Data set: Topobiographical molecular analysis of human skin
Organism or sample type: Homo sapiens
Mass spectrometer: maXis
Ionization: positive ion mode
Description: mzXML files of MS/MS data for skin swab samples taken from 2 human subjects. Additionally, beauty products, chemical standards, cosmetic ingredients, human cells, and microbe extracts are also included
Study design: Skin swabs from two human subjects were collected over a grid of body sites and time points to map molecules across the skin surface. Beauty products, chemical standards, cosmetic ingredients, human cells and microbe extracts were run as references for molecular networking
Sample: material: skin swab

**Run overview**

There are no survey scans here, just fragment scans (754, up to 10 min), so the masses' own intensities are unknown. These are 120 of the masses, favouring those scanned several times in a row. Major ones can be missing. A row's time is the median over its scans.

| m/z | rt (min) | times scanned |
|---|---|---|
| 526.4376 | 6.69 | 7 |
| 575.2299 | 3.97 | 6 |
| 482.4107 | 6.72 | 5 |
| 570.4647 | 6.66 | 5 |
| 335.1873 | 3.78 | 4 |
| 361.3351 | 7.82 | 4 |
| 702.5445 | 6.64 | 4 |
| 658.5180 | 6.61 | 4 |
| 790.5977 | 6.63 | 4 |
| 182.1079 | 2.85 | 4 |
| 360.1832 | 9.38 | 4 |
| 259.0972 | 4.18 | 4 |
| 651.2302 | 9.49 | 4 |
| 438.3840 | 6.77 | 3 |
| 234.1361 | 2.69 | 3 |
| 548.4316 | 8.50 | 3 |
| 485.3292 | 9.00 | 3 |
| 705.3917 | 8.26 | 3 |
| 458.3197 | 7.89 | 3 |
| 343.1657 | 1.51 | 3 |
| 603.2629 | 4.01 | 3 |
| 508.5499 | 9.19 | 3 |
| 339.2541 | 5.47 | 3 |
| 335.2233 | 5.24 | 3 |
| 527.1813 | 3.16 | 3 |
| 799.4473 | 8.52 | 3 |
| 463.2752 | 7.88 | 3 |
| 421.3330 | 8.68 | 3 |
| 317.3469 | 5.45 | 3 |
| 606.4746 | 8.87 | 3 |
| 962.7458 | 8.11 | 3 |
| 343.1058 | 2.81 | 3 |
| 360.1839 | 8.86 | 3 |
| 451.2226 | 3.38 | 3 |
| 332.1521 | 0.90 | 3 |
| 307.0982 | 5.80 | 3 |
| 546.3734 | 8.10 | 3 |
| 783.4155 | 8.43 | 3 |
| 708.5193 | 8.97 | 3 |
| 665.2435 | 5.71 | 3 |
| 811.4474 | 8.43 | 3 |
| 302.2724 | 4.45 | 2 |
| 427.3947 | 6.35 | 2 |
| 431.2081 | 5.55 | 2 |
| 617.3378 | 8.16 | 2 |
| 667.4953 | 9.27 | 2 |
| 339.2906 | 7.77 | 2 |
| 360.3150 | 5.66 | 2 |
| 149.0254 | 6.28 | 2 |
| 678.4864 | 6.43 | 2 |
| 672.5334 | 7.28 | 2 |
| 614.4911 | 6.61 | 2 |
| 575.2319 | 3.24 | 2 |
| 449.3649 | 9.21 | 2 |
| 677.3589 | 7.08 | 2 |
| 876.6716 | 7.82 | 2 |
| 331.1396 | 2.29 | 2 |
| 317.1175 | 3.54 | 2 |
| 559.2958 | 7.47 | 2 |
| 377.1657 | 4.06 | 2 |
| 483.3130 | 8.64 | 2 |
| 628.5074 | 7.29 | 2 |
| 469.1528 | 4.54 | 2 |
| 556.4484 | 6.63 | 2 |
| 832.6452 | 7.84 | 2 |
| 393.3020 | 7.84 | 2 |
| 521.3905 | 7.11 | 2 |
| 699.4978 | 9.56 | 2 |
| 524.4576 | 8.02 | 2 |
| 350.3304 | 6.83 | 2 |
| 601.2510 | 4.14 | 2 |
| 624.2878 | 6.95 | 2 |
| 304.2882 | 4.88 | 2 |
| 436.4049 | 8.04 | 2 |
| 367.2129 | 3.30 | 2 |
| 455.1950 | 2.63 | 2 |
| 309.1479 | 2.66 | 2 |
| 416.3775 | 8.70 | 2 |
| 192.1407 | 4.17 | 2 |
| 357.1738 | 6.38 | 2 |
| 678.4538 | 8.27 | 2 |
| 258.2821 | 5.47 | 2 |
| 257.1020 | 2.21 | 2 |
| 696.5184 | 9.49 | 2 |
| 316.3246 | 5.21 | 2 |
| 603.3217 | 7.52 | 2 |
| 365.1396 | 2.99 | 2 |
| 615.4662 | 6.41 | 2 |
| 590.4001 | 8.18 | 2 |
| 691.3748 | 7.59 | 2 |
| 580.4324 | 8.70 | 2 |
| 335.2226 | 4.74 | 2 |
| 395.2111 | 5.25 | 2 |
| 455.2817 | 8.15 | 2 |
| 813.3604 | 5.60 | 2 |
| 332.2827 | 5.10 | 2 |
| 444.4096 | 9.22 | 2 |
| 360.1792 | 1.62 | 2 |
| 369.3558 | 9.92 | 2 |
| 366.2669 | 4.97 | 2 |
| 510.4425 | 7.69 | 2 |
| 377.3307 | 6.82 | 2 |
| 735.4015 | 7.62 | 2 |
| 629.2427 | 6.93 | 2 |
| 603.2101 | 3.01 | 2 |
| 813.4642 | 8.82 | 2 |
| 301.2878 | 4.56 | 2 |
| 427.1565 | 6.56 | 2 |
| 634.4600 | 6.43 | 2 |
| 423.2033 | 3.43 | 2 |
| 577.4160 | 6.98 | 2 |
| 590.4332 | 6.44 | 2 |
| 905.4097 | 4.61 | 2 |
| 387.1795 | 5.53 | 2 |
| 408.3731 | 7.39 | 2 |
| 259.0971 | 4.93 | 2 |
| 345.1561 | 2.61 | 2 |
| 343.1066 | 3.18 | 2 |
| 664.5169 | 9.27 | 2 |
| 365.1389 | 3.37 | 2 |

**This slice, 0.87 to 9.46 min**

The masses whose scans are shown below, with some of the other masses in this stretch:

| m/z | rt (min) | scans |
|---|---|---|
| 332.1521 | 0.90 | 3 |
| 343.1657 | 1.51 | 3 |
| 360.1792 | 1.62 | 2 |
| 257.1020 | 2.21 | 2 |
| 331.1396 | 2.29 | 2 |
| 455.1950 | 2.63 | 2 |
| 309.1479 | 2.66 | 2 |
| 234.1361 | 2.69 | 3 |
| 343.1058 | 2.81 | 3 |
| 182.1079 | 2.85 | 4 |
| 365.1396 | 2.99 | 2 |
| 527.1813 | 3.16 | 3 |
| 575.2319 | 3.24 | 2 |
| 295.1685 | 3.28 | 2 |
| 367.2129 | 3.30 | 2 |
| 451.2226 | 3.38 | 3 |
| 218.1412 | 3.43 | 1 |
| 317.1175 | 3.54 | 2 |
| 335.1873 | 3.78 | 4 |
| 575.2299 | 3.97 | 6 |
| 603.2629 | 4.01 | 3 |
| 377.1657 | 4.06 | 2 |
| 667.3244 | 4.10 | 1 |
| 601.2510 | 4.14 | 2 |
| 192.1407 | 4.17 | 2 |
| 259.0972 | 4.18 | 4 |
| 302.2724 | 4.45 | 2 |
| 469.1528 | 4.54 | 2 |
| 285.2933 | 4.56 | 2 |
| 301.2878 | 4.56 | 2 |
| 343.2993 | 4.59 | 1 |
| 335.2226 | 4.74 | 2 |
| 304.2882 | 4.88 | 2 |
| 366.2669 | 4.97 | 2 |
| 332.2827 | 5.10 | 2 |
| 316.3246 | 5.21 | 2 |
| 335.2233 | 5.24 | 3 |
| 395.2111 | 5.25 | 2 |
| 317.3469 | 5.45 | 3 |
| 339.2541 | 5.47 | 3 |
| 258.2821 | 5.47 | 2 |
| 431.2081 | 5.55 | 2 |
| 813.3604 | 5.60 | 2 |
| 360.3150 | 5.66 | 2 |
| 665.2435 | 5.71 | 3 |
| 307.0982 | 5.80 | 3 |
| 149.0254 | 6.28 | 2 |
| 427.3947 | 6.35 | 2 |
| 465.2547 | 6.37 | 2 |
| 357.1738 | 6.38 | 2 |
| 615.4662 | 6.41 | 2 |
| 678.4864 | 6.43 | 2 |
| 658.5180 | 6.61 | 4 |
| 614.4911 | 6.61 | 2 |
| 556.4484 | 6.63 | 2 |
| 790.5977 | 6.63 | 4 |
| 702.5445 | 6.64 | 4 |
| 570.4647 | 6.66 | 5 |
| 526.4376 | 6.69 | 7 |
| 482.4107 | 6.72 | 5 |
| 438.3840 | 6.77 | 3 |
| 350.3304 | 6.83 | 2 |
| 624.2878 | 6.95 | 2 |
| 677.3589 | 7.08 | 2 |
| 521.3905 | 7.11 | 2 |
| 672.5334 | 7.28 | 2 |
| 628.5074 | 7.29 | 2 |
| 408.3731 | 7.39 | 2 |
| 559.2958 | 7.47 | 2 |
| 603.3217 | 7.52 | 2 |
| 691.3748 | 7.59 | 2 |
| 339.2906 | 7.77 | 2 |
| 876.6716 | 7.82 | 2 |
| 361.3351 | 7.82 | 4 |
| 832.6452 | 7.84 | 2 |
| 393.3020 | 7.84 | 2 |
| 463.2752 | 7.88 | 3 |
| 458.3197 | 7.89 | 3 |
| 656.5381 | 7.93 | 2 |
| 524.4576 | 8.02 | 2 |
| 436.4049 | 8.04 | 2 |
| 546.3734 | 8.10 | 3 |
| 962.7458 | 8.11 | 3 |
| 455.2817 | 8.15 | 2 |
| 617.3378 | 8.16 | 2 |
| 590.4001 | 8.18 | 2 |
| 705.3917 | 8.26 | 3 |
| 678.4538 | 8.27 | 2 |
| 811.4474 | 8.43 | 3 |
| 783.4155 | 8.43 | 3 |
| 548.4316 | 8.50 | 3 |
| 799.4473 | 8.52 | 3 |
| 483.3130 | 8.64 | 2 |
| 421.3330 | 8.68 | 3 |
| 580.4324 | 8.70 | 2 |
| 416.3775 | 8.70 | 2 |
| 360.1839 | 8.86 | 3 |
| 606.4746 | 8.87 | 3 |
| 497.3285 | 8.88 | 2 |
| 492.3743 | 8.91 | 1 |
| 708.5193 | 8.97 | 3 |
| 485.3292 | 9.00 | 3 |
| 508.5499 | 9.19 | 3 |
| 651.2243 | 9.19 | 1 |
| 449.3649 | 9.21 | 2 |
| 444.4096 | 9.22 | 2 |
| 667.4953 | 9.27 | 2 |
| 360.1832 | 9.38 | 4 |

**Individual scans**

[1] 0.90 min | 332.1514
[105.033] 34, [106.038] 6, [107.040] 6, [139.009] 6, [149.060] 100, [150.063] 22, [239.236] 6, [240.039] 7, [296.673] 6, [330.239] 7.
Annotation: [M+NH4]+ of C18H18O5; best candidate, uncertain: Diethylene glycol dibenzoate, O=C(OCCOCCOC(=O)c1ccccc1)c1ccccc1. This scan alone may not settle the call. (p = 0.69).
Annotated peaks:
m/z 105.033 C7H5O+
m/z 149.060 C9H9O2+
Structure candidates for C18H18O5 [M+NH4]+, most likely first:
Diethylene glycol dibenzoate, O=C(OCCOCCOC(=O)c1ccccc1)c1ccccc1, p=0.69
not listed, p=0.31

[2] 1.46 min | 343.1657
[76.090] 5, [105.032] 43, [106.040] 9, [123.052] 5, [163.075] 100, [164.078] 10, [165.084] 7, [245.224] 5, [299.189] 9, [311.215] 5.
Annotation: Best ion formula, uncertain: C19H23N2O4+. This scan alone may not settle the call. (p = 0.75).
Annotated peaks:
m/z 105.032 C7H5O+
m/z 163.075 C10H11O2+

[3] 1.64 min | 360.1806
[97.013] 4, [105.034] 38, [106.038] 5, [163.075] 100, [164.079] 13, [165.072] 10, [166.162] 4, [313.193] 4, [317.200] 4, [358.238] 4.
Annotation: [M+NH4]+ of C20H22O5; probably Di(propylene glycol) dibenzoate, CC(COCC(C)OC(=O)c1ccccc1)OC(=O)c1ccccc1 or a near isomer. (p = 0.81).
Annotated peaks:
m/z 105.034 C7H5O+
m/z 163.075 C10H11O2+
Structure candidates for C20H22O5 [M+NH4]+, most likely first:
Di(propylene glycol) dibenzoate, CC(COCC(C)OC(=O)c1ccccc1)OC(=O)c1ccccc1, p=0.31
2-(2-benzoyloxypropoxy)propyl benzoate, CC(COC(=O)c1ccccc1)OCC(C)OC(=O)c1ccccc1, p=0.14
2-(1-benzoyloxypropan-2-yloxy)propyl benzoate, CC(COC(=O)c1ccccc1)OC(C)COC(=O)c1ccccc1, p=0.06
3-(3-benzoyloxypropoxy)propyl benzoate, O=C(OCCCOCCCOC(=O)c1ccccc1)c1ccccc1, p=0.04
not listed, p=0.45

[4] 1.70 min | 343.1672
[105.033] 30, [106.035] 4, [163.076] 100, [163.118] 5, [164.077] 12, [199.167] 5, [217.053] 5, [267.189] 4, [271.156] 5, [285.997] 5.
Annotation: Best ion formula, uncertain: C19H23N2O4+. This scan alone may not settle the call. (p = 0.73).
Annotated peaks:
m/z 105.033 C7H5O+
m/z 163.076 C10H11O2+

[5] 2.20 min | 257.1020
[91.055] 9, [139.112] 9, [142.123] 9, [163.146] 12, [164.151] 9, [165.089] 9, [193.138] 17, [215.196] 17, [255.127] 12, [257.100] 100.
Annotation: Best ion formula, uncertain: C11H14N4NaO2+. This scan alone may not settle the call.

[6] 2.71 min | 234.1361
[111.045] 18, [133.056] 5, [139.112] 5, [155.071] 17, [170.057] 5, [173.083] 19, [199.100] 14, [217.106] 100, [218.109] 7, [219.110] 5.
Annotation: [M+NH4]+ of C10H16O5; best candidate, uncertain: Lactone G (AA-DEG), O=C1CCCCC(=O)OCCOCCO1. (p = 0.62).
Annotated peaks:
m/z 111.045 C6H7O2+
m/z 139.112 C9H15O+ (loss of CH5NO4)
m/z 155.071 C8H11O3+
m/z 217.106 C10H17O5+ (loss of NH3)
Structure candidates for C10H16O5 [M+NH4]+, most likely first:
Lactone G (AA-DEG), O=C1CCCCC(=O)OCCOCCO1, p=0.62
6-(2-ethenoxyethoxy)-6-oxohexanoic acid, C=COCCOC(=O)CCCCC(=O)O, p=0.03
not listed, p=0.35

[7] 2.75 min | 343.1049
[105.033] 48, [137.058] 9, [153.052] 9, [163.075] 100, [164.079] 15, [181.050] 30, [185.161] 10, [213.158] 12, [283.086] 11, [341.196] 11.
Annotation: Likely formula C15H20O10 ([M+H-H2O]+, ion C15H19O9+). This scan alone may not settle the call. (p = 0.80).
Annotated peaks:
m/z 105.033 C7H5O+
m/z 137.058 C8H9O2+
m/z 163.075 C10H11O2+
m/z 181.050 C9H9O4+
Structure candidates for C15H20O10 [M+H-H2O]+, most likely first:
COc1cc(C(=O)OCC2OC(O)C(O)C(O)C2O)cc(OC)c1O, p=0.38
Benzoic acid + 1O, 2MeO, O-Hex, COc1cc(C(=O)OC2OC(CO)C(O)C(O)C2O)cc(OC)c1O, p=0.07
COc1cc(C(=O)OC2C(O)OC(CO)C(O)C2O)cc(OC)c1O, p=0.03
COc1cc(C(=O)OCC(O)C(O)C(O)C(O)C=O)cc(OC)c1O (in silico), p=0.03
not listed, p=0.49

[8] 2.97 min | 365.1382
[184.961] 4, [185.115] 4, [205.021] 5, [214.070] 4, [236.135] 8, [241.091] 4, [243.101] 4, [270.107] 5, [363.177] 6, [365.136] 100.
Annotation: Best ion formula, uncertain: C20H22NaO5+. Another ion of the same compound would help confirm this.

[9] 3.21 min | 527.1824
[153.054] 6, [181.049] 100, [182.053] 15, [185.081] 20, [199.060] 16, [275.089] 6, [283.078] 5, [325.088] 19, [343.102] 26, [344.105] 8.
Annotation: [M+H]+ of C24H30O13; a weak lead is COc1cc(C(=O)OCC2OC(Oc3cc(OC)c(OC)c(OC)c3)C(O)C(O)C2O)cc(OC)c1O or something close to it. (p = 0.52).
Annotated peaks:
m/z 153.054 C8H9O3+
m/z 181.049 C9H9O4+
m/z 185.081 C9H13O4+
m/z 199.060 C9H11O5+
m/z 275.089 C15H15O5+
m/z 283.078 C13H15O7+
m/z 325.088 C15H17O8+
m/z 343.102 C15H19O9+
Structure candidates for C24H30O13 [M+H]+, most likely first:
COc1cc(C(=O)OCC2OC(Oc3cc(OC)c(OC)c(OC)c3)C(O)C(O)C2O)cc(OC)c1O, p=0.12
COc1cc(OC)c(OC2OC(COC(=O)c3cc(OC)c(O)c(OC)c3)C(O)C(O)C2O)c(OC)c1 (in silico), p=0.04
not listed, p=0.84

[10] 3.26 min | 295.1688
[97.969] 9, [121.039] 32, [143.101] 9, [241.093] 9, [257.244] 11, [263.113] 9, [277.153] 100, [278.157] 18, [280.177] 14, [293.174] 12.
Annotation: Best ion formula, uncertain: C20H23O2+. Another ion of the same compound would help confirm this. Some main peaks are unassigned, so the spectrum may be mixed.

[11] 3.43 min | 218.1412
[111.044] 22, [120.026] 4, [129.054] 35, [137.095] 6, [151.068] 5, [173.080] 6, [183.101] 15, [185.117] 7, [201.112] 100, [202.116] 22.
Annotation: The ion is C10H20NO4+. (p = 0.91).
Annotated peaks:
m/z 111.044 C6H7O2+
m/z 129.054 C6H9O3+ (loss of C4H11NO)
m/z 137.095 C9H13O+
m/z 173.080 C8H13O4+ (loss of C2H7N)
m/z 183.101 C10H15O3+ (loss of H2O + NH3)
m/z 201.112 C10H17O4+ (loss of NH3)

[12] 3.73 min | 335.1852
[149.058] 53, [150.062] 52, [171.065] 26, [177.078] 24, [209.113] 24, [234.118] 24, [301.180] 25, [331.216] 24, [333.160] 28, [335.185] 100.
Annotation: Best ion formula, uncertain: C17H28NaO5+. Another ion of the same compound would help confirm this. Some main peaks are unassigned, so the spectrum may be mixed.

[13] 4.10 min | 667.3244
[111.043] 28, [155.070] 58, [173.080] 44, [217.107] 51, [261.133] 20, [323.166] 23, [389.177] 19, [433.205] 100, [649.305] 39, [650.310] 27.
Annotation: Likely formula C30H50O16 ([M+H]+, ion C30H51O16+). (p = 0.91).
Annotated peaks:
m/z 111.043 C6H7O2+
m/z 155.070 C8H11O3+
m/z 173.080 C8H13O4+
m/z 217.107 C10H17O5+
m/z 261.133 C12H21O6+
m/z 389.177 C18H29O9+
m/z 433.205 C20H33O10+
m/z 649.305 C30H49O15+ (loss of H2O)
Structure candidates for C30H50O16 [M+H]+, most likely first:
O=C(O)CCCCC(=O)OCCOCCOC(=O)CCCCC(=O)OCCOCCOC(=O)CCCCC(=O)OCCOCCO (in silico), p=0.15
not listed, p=0.85

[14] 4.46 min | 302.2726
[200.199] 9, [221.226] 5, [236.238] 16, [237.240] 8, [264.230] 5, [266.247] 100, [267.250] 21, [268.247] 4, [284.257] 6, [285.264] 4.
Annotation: Best ion formula, uncertain: C17H36NO3+. (p = 0.78).
Annotated peaks:
m/z 200.199 C12H26NO+
m/z 221.226 C16H29+
m/z 236.238 C16H30N+
m/z 266.247 C17H32NO+ (loss of 2 H2O)
m/z 284.257 C17H34NO2+ (loss of H2O)

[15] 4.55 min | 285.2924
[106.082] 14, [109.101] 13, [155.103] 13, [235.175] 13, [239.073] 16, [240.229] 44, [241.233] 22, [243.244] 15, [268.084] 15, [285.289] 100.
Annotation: Best ion formula, uncertain: C17H37N2O+. This scan alone may not settle the call. Some main peaks are unassigned, so the spectrum may be mixed.

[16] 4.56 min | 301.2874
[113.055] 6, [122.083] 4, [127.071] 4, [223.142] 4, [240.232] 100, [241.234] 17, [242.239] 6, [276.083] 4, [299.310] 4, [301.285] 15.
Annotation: Likely formula C17H36N2O2 ([M+H]+, ion C17H37N2O2+). This scan alone may not settle the call. (p = 0.76).
Annotated peaks:
m/z 240.232 C15H30NO+ (loss of C2H7NO)
m/z 301.285 C17H37N2O2+ precursor
Structure candidates for C17H36N2O2 [M+H]+, most likely first:
lauramidopropyl dimethylamine oxide, CCCCCCCCCCCC(=O)NCCC[N+](C)(C)[O-], p=0.36
not listed, p=0.64

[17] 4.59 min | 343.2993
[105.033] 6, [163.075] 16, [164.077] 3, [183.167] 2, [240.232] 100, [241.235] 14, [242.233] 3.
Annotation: The ion is C19H39N2O3+. (p = 1.00).
Annotated peaks:
m/z 105.033 C7H5O+
m/z 163.075 C10H11O2+
m/z 240.232 C15H30NO+

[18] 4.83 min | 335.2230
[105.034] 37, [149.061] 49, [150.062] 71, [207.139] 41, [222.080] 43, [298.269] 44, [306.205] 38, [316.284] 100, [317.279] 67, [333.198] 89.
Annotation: Best ion formula, uncertain: C20H31O4+. This scan alone may not settle the call. Some main peaks are unassigned, so the spectrum may be mixed.

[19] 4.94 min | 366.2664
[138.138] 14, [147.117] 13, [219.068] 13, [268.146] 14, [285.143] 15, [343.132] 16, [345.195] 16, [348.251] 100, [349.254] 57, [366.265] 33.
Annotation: Best ion formula, uncertain: C21H36NO4+. This scan alone may not settle the call.

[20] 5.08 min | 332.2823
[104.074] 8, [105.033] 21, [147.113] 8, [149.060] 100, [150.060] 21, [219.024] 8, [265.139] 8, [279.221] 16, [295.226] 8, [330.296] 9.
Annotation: Best ion formula, uncertain: C18H38NO4+. This scan alone may not settle the call.

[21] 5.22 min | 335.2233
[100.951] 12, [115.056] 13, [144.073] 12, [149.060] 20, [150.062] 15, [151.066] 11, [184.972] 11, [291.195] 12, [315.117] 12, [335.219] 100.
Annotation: Best ion formula, uncertain: C20H31O4+. This scan alone may not settle the call.

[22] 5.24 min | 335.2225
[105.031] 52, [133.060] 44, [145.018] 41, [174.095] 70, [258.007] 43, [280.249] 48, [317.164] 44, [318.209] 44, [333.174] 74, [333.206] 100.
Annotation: Best ion formula, uncertain: C20H31O4+. This scan alone may not settle the call.

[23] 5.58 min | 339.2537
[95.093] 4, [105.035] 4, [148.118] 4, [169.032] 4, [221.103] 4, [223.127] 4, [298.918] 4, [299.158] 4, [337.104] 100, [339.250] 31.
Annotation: Best ion formula, uncertain: C18H36NaO4+. This scan alone may not settle the call. Some main peaks are unassigned, so the spectrum may be mixed.

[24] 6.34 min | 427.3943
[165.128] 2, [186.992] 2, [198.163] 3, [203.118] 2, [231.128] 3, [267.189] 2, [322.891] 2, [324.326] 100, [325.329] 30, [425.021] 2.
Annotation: [M+H]+ of C25H50N2O3; a weak lead is carboxymethyl-dimethyl-[3-(octadecanoylamino)propyl]azanium, CCCCCCCCCCCCCCCCCC(=O)NCCC[N+](C)(C)CC(=O)[O-] or something close to it. (p = 0.57).
Annotated peaks:
m/z 324.326 C21H42NO+

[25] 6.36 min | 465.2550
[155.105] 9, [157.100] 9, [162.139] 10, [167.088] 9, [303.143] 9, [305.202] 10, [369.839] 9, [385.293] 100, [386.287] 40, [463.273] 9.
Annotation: Likely formula C20H43O8P ([M+Na]+, ion C20H43NaO8P+). Another ion of the same compound would help confirm this. (p = 0.73).
Annotated peaks:
m/z 157.100 C12H13+
m/z 385.293 C20H42NaO5+ (loss of HPO3)

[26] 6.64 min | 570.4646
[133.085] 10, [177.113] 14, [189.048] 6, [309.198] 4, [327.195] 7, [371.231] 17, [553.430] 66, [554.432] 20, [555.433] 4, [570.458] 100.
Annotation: Best ion formula, uncertain: C29H64NO9+. (p = 0.62).
Annotated peaks:
m/z 133.085 C6H13O3+
m/z 553.430 C29H61O9+ (loss of NH3)
m/z 570.458 C29H64NO9+ precursor

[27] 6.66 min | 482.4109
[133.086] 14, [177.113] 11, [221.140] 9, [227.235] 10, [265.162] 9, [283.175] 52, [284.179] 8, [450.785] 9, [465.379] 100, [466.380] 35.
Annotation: Likely formula C25H52O7 ([M+NH4]+, ion C25H56NO7+). (p = 0.84).
Annotated peaks:
m/z 227.235 C15H31O+
m/z 265.162 C12H25O6+
m/z 283.175 C12H27O7+
m/z 465.379 C25H53O7+ (loss of NH3)
Structure candidates for C25H52O7 [M+NH4]+, most likely first:
CCCCCCCCCCCCCOCCOCCOCCOCCOCCOCCO, p=0.33
CC(C)CCCCCCCCCCOCCOCCOCCOCCOCCOCCO, p=0.15
not listed, p=0.52

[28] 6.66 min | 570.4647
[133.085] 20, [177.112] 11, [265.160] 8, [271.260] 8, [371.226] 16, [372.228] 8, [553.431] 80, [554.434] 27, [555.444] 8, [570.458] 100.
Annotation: Best ion formula, uncertain: C29H64NO9+. (p = 0.62).
Annotated peaks:
m/z 133.085 C6H13O3+
m/z 177.112 C8H17O4+
m/z 265.160 C12H25O6+
m/z 271.260 C17H35O2+
m/z 371.226 C16H35O9+
m/z 553.431 C29H61O9+ (loss of NH3)
m/z 570.458 C29H64NO9+ precursor
Structure candidates for C29H60O9 [M+NH4]+, most likely first:
CCCCCCCCCCCCCOCCOCCOCCOCCOCCOCCOCCOCCO, p=0.28
CC(C)CCCCCCCCCCOCCOCCOCCOCCOCCOCCOCCOCCO, p=0.04
not listed, p=0.68

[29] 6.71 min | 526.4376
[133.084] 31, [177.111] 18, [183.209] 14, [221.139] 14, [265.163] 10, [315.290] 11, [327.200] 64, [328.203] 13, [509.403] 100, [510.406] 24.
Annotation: Likely formula C27H56O8 ([M+NH4]+, ion C27H60NO8+). (p = 0.87).
Annotated peaks:
m/z 183.209 C13H27+
m/z 265.163 C12H25O6+
m/z 327.200 C14H31O8+
m/z 509.403 C27H57O8+ (loss of NH3)
Structure candidates for C27H56O8 [M+NH4]+, most likely first:
CCCCCCCCCCCCCOCCOCCOCCOCCOCCOCCOCCO, p=0.22
CC(C)CCCCCCCCCCOCCOCCOCCOCCOCCOCCOCCO, p=0.16
not listed, p=0.62

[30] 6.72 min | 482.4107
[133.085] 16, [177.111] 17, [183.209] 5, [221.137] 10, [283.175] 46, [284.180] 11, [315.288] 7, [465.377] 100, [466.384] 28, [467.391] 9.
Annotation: Likely formula C25H52O7 ([M+NH4]+, ion C25H56NO7+). (p = 0.86).
Annotated peaks:
m/z 183.209 C13H27+
m/z 283.175 C12H27O7+
m/z 465.377 C25H53O7+ (loss of NH3)
Structure candidates for C25H52O7 [M+NH4]+, most likely first:
CCCCCCCCCCCCCOCCOCCOCCOCCOCCOCCO, p=0.33
CC(C)CCCCCCCCCCOCCOCCOCCOCCOCCOCCO, p=0.15
not listed, p=0.52

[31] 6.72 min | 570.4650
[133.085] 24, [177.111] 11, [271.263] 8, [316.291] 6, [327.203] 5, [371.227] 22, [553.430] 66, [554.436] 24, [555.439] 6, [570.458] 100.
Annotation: Best ion formula, uncertain: C29H64NO9+. (p = 0.62).
Annotated peaks:
m/z 133.085 C6H13O3+
m/z 177.111 C8H17O4+
m/z 271.263 C17H35O2+
m/z 327.203 C14H31O8+
m/z 371.227 C16H35O9+
m/z 553.430 C29H61O9+ (loss of NH3)
m/z 570.458 C29H64NO9+ precursor
Structure candidates for C29H60O9 [M+NH4]+, most likely first:
CCCCCCCCCCCCCOCCOCCOCCOCCOCCOCCOCCOCCO, p=0.28
CC(C)CCCCCCCCCCOCCOCCOCCOCCOCCOCCOCCOCCO, p=0.04
not listed, p=0.68

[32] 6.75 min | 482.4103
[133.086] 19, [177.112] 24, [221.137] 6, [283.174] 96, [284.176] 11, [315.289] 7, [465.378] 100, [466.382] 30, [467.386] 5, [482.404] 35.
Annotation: Likely formula C25H52O7 ([M+NH4]+, ion C25H56NO7+). (p = 0.87). Likely class: Organooxygen compounds.
Annotated peaks:
m/z 283.174 C12H27O7+
m/z 465.378 C25H53O7+ (loss of NH3)
m/z 482.404 C25H56NO7+ precursor
Structure candidates for C25H52O7 [M+NH4]+, most likely first:
CCCCCCCCCCCCCOCCOCCOCCOCCOCCOCCO, p=0.33
CC(C)CCCCCCCCCCOCCOCCOCCOCCOCCOCCO, p=0.15
not listed, p=0.52

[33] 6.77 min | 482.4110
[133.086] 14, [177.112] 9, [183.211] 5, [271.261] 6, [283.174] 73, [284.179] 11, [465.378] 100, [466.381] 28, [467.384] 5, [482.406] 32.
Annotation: Likely formula C25H52O7 ([M+NH4]+, ion C25H56NO7+). (p = 0.88).
Annotated peaks:
m/z 183.211 C13H27+
m/z 283.174 C12H27O7+
m/z 465.378 C25H53O7+ (loss of NH3)
m/z 482.406 C25H56NO7+ precursor
Structure candidates for C25H52O7 [M+NH4]+, most likely first:
CCCCCCCCCCCCCOCCOCCOCCOCCOCCOCCO, p=0.33
CC(C)CCCCCCCCCCOCCOCCOCCOCCOCCOCCO, p=0.15
not listed, p=0.52

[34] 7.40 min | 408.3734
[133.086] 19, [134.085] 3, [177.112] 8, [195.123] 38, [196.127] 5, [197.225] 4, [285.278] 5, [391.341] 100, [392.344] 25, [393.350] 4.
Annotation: [M+NH4]+ of C22H46O5; a weak lead is 2-[2-[2-(2-tetradecoxyethoxy)ethoxy]ethoxy]ethanol, CCCCCCCCCCCCCCOCCOCCOCCOCCO or something close to it. (p = 0.59).
Annotated peaks:
m/z 195.123 C8H19O5+
m/z 197.225 C14H29+
m/z 391.341 C22H47O5+ (loss of NH3)

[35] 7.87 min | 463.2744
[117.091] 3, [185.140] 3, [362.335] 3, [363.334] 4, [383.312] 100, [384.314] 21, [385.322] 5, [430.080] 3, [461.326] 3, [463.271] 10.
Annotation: [M+Na]+ of C21H44O7S; a weak lead is 2-[2-(2-pentadecoxyethoxy)ethoxy]ethyl hydrogen sulfate, CCCCCCCCCCCCCCCOCCOCCOCCOS(=O)(=O)O or something close to it. (p = 0.52).
Annotated peaks:
m/z 383.312 C21H44NaO4+ (loss of SO3)
m/z 463.271 C21H44NaO7S+ precursor

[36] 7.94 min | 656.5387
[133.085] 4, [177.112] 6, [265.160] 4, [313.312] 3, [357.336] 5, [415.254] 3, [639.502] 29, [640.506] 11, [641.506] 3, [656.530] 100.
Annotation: Likely formula C34H70O10 ([M+NH4]+, ion C34H74NO10+). (p = 0.80).
Annotated peaks:
m/z 357.336 C22H45O3+
m/z 415.254 C18H39O10+
m/z 639.502 C34H71O10+ (loss of NH3)
m/z 656.530 C34H74NO10+ precursor
Structure candidates for C34H70O10 [M+NH4]+, most likely first:
CCCCCCCCCCCCCCCCOCCOCCOCCOCCOCCOCCOCCOCCOCCO, p=0.51
not listed, p=0.49

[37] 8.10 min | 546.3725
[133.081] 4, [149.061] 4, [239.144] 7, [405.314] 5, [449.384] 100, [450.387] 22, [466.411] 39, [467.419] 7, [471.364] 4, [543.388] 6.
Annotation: [M+NH4]+ of C25H52O9S; a weak lead is CCCCCCCCCCCCCCCOCCOCCOCCOCCOCCOS(=O)(=O)O or something close to it. (p = 0.52).
Annotated peaks:
m/z 449.384 C25H53O6+ (loss of H3NO3S)

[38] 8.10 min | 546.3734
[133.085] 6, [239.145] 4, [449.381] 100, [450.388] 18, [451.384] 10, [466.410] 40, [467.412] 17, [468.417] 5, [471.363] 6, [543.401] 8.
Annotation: [M+NH4]+ of C25H52O9S; a weak lead is CCCCCCCCCCCCCCCOCCOCCOCCOCCOCCOS(=O)(=O)O or something close to it. (p = 0.52).
Annotated peaks:
m/z 133.085 C6H13O3+
m/z 449.381 C25H53O6+ (loss of H3NO3S)

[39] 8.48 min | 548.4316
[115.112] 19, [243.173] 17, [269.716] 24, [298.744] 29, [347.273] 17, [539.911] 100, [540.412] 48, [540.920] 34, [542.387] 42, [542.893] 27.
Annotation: Best ion formula, uncertain: C30H60NO7+. What was isolated is the M+2 isotope of that ion.

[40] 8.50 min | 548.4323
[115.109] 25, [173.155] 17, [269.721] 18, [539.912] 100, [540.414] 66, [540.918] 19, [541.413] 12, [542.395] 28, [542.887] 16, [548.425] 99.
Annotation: Best ion formula, uncertain: C30H60NO7+. What was isolated is the M+2 isotope of that ion.

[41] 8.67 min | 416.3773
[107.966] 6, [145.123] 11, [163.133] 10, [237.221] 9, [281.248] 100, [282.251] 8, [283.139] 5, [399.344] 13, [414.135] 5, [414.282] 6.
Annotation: Likely formula C24H46O4 ([M+NH4]+, ion C24H50NO4+). Some main peaks are unassigned, so the spectrum may be mixed.

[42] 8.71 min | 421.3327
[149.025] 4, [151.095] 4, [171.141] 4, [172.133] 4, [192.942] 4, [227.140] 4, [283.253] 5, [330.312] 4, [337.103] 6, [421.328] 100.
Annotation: Appears at about the same time as scan 41, and together they fit one molecule, C24H46O4, as [M+NH4]+ there and [M+Na]+ here. The ion is then C24H46NaO4+.

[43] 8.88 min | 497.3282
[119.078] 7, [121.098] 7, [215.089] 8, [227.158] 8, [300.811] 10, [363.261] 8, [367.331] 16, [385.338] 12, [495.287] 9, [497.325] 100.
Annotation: Best ion formula, uncertain: C29H46NaO5+. Another ion of the same compound would help confirm this.

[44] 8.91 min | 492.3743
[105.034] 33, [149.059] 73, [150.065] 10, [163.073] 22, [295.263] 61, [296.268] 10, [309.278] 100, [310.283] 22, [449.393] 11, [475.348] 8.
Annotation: [M+NH4]+ of C29H46O5; a weak lead is 2-[2-[(Z)-octadec-9-enoyl]oxyethoxy]ethyl benzoate, CCCCCCCCC=CCCCCCCCC(=O)OCCOCCOC(=O)c1ccccc1 or something close to it. (p = 0.65).
Annotated peaks:
m/z 105.034 C7H5O+
m/z 149.059 C9H9O2+
m/z 163.073 C10H11O2+
m/z 295.263 C19H35O2+
m/z 309.278 C20H37O2+

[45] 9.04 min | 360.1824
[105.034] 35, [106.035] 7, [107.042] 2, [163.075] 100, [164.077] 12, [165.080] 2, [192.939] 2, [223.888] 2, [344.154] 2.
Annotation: [M+NH4]+ of C20H22O5; probably Di(propylene glycol) dibenzoate, CC(COCC(C)OC(=O)c1ccccc1)OC(=O)c1ccccc1 or a near isomer. (p = 0.83).
Annotated peaks:
m/z 105.034 C7H5O+
m/z 163.075 C10H11O2+
Structure candidates for C20H22O5 [M+NH4]+, most likely first:
Di(propylene glycol) dibenzoate, CC(COCC(C)OC(=O)c1ccccc1)OC(=O)c1ccccc1, p=0.34
2-(2-benzoyloxypropoxy)propyl benzoate, CC(COC(=O)c1ccccc1)OCC(C)OC(=O)c1ccccc1, p=0.14
2-(1-benzoyloxypropan-2-yloxy)propyl benzoate, CC(COC(=O)c1ccccc1)OC(C)COC(=O)c1ccccc1, p=0.06
3-(3-benzoyloxypropoxy)propyl benzoate, O=C(OCCCOCCCOC(=O)c1ccccc1)c1ccccc1, p=0.04
not listed, p=0.42

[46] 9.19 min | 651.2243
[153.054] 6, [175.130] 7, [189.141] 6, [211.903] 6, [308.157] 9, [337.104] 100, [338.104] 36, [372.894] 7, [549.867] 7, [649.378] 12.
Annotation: Best ion formula, uncertain: C36H36NaO10+. This scan alone may not settle the call. (p = 0.80).
Annotated peaks:
m/z 153.054 C8H9O3+
m/z 175.130 C9H19O3+

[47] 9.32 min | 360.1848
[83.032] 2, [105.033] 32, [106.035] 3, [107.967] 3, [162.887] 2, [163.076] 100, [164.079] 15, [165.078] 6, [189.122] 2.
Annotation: [M+NH4]+ of C20H22O5; probably Di(propylene glycol) dibenzoate, CC(COCC(C)OC(=O)c1ccccc1)OC(=O)c1ccccc1 or a near isomer. (p = 0.82).
Annotated peaks:
m/z 105.033 C7H5O+
m/z 163.076 C10H11O2+
Structure candidates for C20H22O5 [M+NH4]+, most likely first:
Di(propylene glycol) dibenzoate, CC(COCC(C)OC(=O)c1ccccc1)OC(=O)c1ccccc1, p=0.34
2-(2-benzoyloxypropoxy)propyl benzoate, CC(COC(=O)c1ccccc1)OCC(C)OC(=O)c1ccccc1, p=0.14
2-(1-benzoyloxypropan-2-yloxy)propyl benzoate, CC(COC(=O)c1ccccc1)OC(C)COC(=O)c1ccccc1, p=0.06
3-(3-benzoyloxypropoxy)propyl benzoate, O=C(OCCCOCCCOC(=O)c1ccccc1)c1ccccc1, p=0.04
not listed, p=0.42

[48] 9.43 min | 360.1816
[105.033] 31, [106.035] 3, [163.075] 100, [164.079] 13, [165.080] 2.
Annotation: [M+NH4]+ of C20H22O5; probably Di(propylene glycol) dibenzoate, CC(COCC(C)OC(=O)c1ccccc1)OC(=O)c1ccccc1 or a near isomer. (p = 0.83).
Annotated peaks:
m/z 105.033 C7H5O+
m/z 163.075 C10H11O2+
Structure candidates for C20H22O5 [M+NH4]+, most likely first:
Di(propylene glycol) dibenzoate, CC(COCC(C)OC(=O)c1ccccc1)OC(=O)c1ccccc1, p=0.34
2-(2-benzoyloxypropoxy)propyl benzoate, CC(COC(=O)c1ccccc1)OCC(C)OC(=O)c1ccccc1, p=0.14
2-(1-benzoyloxypropan-2-yloxy)propyl benzoate, CC(COC(=O)c1ccccc1)OC(C)COC(=O)c1ccccc1, p=0.06
3-(3-benzoyloxypropoxy)propyl benzoate, O=C(OCCCOCCCOC(=O)c1ccccc1)c1ccccc1, p=0.04
not listed, p=0.42

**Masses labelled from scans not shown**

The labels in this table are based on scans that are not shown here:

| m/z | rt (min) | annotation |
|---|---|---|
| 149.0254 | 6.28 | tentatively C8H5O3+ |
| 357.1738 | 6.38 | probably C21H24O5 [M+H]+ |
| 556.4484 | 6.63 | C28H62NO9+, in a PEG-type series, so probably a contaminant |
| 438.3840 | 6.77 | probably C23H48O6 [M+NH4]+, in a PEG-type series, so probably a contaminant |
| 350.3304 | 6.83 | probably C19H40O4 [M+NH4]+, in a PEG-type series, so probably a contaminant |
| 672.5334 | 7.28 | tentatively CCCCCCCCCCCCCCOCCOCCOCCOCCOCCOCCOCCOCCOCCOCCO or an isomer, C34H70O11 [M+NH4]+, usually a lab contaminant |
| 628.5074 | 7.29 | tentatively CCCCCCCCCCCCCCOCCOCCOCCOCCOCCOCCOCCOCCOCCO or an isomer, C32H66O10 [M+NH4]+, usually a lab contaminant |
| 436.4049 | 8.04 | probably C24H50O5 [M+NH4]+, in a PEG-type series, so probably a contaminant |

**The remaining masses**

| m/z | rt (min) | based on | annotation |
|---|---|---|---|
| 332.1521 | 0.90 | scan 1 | tentatively Diethylene glycol dibenzoate, C18H18O5 [M+NH4]+, usually a lab contaminant |
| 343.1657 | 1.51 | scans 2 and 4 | tentatively C19H23N2O4+ |
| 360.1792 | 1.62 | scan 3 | likely Di(propylene glycol) dibenzoate or an isomer, C20H22O5 [M+NH4]+, usually a lab contaminant |
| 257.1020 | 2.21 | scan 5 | tentatively C11H14N4NaO2+ |
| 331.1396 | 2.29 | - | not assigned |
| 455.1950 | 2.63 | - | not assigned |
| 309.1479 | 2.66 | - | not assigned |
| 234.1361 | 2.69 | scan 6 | tentatively Lactone G (AA-DEG), C10H16O5 [M+NH4]+, usually a lab contaminant |
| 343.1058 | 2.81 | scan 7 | probably C15H20O10 [M+H-H2O]+ |
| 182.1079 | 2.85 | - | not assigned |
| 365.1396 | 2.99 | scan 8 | tentatively C20H22NaO5+ |
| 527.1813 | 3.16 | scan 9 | tentatively COc1cc(C(=O)OCC2OC(Oc3cc(OC)c(OC)c(OC)c3)C(O)C(O)C2O)cc(OC)c1O or an isomer, C24H30O13 [M+H]+ |
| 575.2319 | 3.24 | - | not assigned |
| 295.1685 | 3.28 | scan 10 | tentatively C20H23O2+ (the spectrum may be mixed) |
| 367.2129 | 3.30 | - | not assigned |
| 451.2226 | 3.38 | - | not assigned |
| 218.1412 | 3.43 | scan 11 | C10H20NO4+ |
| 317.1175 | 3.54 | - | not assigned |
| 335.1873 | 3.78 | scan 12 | tentatively C17H28NaO5+ (the spectrum may be mixed) |
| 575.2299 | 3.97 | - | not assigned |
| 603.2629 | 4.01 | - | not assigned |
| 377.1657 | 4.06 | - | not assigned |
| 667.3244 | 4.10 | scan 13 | probably C30H50O16 [M+H]+ |
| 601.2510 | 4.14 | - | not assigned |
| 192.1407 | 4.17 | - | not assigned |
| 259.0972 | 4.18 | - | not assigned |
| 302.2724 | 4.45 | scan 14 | tentatively C17H36NO3+ |
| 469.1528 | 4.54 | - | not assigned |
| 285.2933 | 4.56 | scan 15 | tentatively C17H37N2O+ (the spectrum may be mixed) |
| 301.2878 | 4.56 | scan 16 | probably C17H36N2O2 [M+H]+ |
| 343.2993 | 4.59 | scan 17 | C19H39N2O3+ |
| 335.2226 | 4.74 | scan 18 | tentatively C20H31O4+ (the spectrum may be mixed) |
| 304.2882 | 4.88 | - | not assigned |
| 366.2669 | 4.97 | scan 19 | tentatively C21H36NO4+ |
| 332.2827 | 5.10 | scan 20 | tentatively C18H38NO4+ |
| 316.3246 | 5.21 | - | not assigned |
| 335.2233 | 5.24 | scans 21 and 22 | tentatively C20H31O4+ |
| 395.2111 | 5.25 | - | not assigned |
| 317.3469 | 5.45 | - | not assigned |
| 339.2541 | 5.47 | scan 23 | tentatively C18H36NaO4+ (the spectrum may be mixed) |
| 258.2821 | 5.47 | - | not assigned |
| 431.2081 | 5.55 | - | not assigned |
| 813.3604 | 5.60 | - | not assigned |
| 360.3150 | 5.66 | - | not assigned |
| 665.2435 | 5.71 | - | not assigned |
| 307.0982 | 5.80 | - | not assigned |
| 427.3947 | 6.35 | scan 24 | tentatively carboxymethyl-dimethyl-[3-(octadecanoylamino)propyl]azanium or an isomer, C25H50N2O3 [M+H]+, usually a lab contaminant |
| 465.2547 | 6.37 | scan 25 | probably C20H43O8P [M+Na]+ |
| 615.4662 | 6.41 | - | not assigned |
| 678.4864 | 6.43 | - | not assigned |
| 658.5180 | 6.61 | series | likely an ethoxylated polymer, in a series 44.026 Da apart in neutral mass |
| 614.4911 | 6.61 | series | likely an ethoxylated polymer, in a series 44.026 Da apart in neutral mass |
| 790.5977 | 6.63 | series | likely an ethoxylated polymer, in a series 44.026 Da apart in neutral mass |
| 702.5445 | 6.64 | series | likely an ethoxylated polymer, in a series 44.026 Da apart in neutral mass |
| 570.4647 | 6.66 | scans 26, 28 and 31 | tentatively C29H64NO9+, in a PEG-type series, so probably a contaminant |
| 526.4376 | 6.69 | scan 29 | probably C27H56O8 [M+NH4]+, in a PEG-type series, so probably a contaminant |
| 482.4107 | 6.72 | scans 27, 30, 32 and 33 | probably C25H52O7 [M+NH4]+, in a PEG-type series, so probably a contaminant |
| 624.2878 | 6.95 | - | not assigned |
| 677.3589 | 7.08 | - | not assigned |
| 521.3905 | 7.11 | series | likely an ethoxylated polymer, in a series 44.026 Da apart in neutral mass |
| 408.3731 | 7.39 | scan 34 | tentatively 2-[2-[2-(2-tetradecoxyethoxy)ethoxy]ethoxy]ethanol or an isomer, C22H46O5 [M+NH4]+, usually a lab contaminant |
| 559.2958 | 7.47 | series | likely an ethoxylated polymer, in a series 44.026 Da apart in neutral mass |
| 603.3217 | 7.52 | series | likely an ethoxylated polymer, in a series 44.026 Da apart in neutral mass |
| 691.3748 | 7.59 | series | likely an ethoxylated polymer, in a series 44.026 Da apart in neutral mass |
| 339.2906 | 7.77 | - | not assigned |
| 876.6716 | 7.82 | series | likely an ethoxylated polymer, in a series 44.026 Da apart in neutral mass |
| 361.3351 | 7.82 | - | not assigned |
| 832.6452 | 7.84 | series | likely an ethoxylated polymer, in a series 44.026 Da apart in neutral mass |
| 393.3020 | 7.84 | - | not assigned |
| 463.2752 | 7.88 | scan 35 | tentatively 2-[2-(2-pentadecoxyethoxy)ethoxy]ethyl hydrogen sulfate or an isomer, C21H44O7S [M+Na]+, usually a lab contaminant |
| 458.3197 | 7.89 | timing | probably [M+NH4]+ of the molecule that gives 463.2752 (C21H44O7S), usually a lab contaminant |
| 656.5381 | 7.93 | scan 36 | probably C34H70O10 [M+NH4]+, in a PEG-type series, so probably a contaminant |
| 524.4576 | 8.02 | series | likely an ethoxylated polymer, in a series 44.026 Da apart in neutral mass |
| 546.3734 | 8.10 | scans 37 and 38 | tentatively CCCCCCCCCCCCCCCOCCOCCOCCOCCOCCOS(=O)(=O)O or an isomer, C25H52O9S [M+NH4]+, usually a lab contaminant |
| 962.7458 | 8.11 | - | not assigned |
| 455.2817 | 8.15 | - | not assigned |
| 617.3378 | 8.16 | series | likely an ethoxylated polymer, in a series 44.026 Da apart in neutral mass |
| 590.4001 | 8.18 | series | likely an ethoxylated polymer, in a series 44.026 Da apart in neutral mass |
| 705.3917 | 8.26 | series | likely an ethoxylated polymer, in a series 44.026 Da apart in neutral mass |
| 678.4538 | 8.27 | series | likely an ethoxylated polymer, in a series 44.026 Da apart in neutral mass |
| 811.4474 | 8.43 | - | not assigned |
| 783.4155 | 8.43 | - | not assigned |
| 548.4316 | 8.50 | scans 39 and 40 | perhaps an isotope peak of C30H60NO7+ |
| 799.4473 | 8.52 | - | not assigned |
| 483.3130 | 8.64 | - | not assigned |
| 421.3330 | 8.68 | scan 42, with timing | probably [M+Na]+ of the molecule that gives 416.3775 (C24H46O4) |
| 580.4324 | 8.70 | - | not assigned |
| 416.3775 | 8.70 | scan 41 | probably C24H46O4 [M+NH4]+ (the spectrum may be mixed) |
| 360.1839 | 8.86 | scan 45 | likely Di(propylene glycol) dibenzoate or an isomer, C20H22O5 [M+NH4]+, usually a lab contaminant |
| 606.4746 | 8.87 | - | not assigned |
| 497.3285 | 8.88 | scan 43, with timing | probably [M+Na]+ of the molecule that gives 492.3743 (C29H46O5), usually a lab contaminant |
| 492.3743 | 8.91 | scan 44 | tentatively 2-[2-[(Z)-octadec-9-enoyl]oxyethoxy]ethyl benzoate or an isomer, C29H46O5 [M+NH4]+, usually a lab contaminant |
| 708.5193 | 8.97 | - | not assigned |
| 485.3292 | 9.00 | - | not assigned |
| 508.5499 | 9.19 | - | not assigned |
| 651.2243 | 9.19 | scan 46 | tentatively C36H36NaO10+ |
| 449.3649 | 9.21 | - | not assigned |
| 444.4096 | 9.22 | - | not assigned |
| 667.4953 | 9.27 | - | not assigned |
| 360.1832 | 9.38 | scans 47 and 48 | likely Di(propylene glycol) dibenzoate or an isomer, C20H22O5 [M+NH4]+, usually a lab contaminant |

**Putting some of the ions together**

- At 7.88 min, 2 masses probably come from one molecule, tentatively 2-[2-(2-pentadecoxyethoxy)ethoxy]ethyl hydrogen sulfate or an isomer (C21H44O7S), usually a lab contaminant: 463.2752 [M+Na]+ and 458.3197 [M+NH4]+.
- At 8.70 min, 2 masses probably come from one molecule, C24H46O4: 416.3775 [M+NH4]+ and 421.3330 [M+Na]+.
- At 8.91 min, 2 masses probably come from one molecule, tentatively 2-[2-[(Z)-octadec-9-enoyl]oxyethoxy]ethyl benzoate or an isomer (C29H46O5), usually a lab contaminant: 492.3743 [M+NH4]+ and 497.3285 [M+Na]+.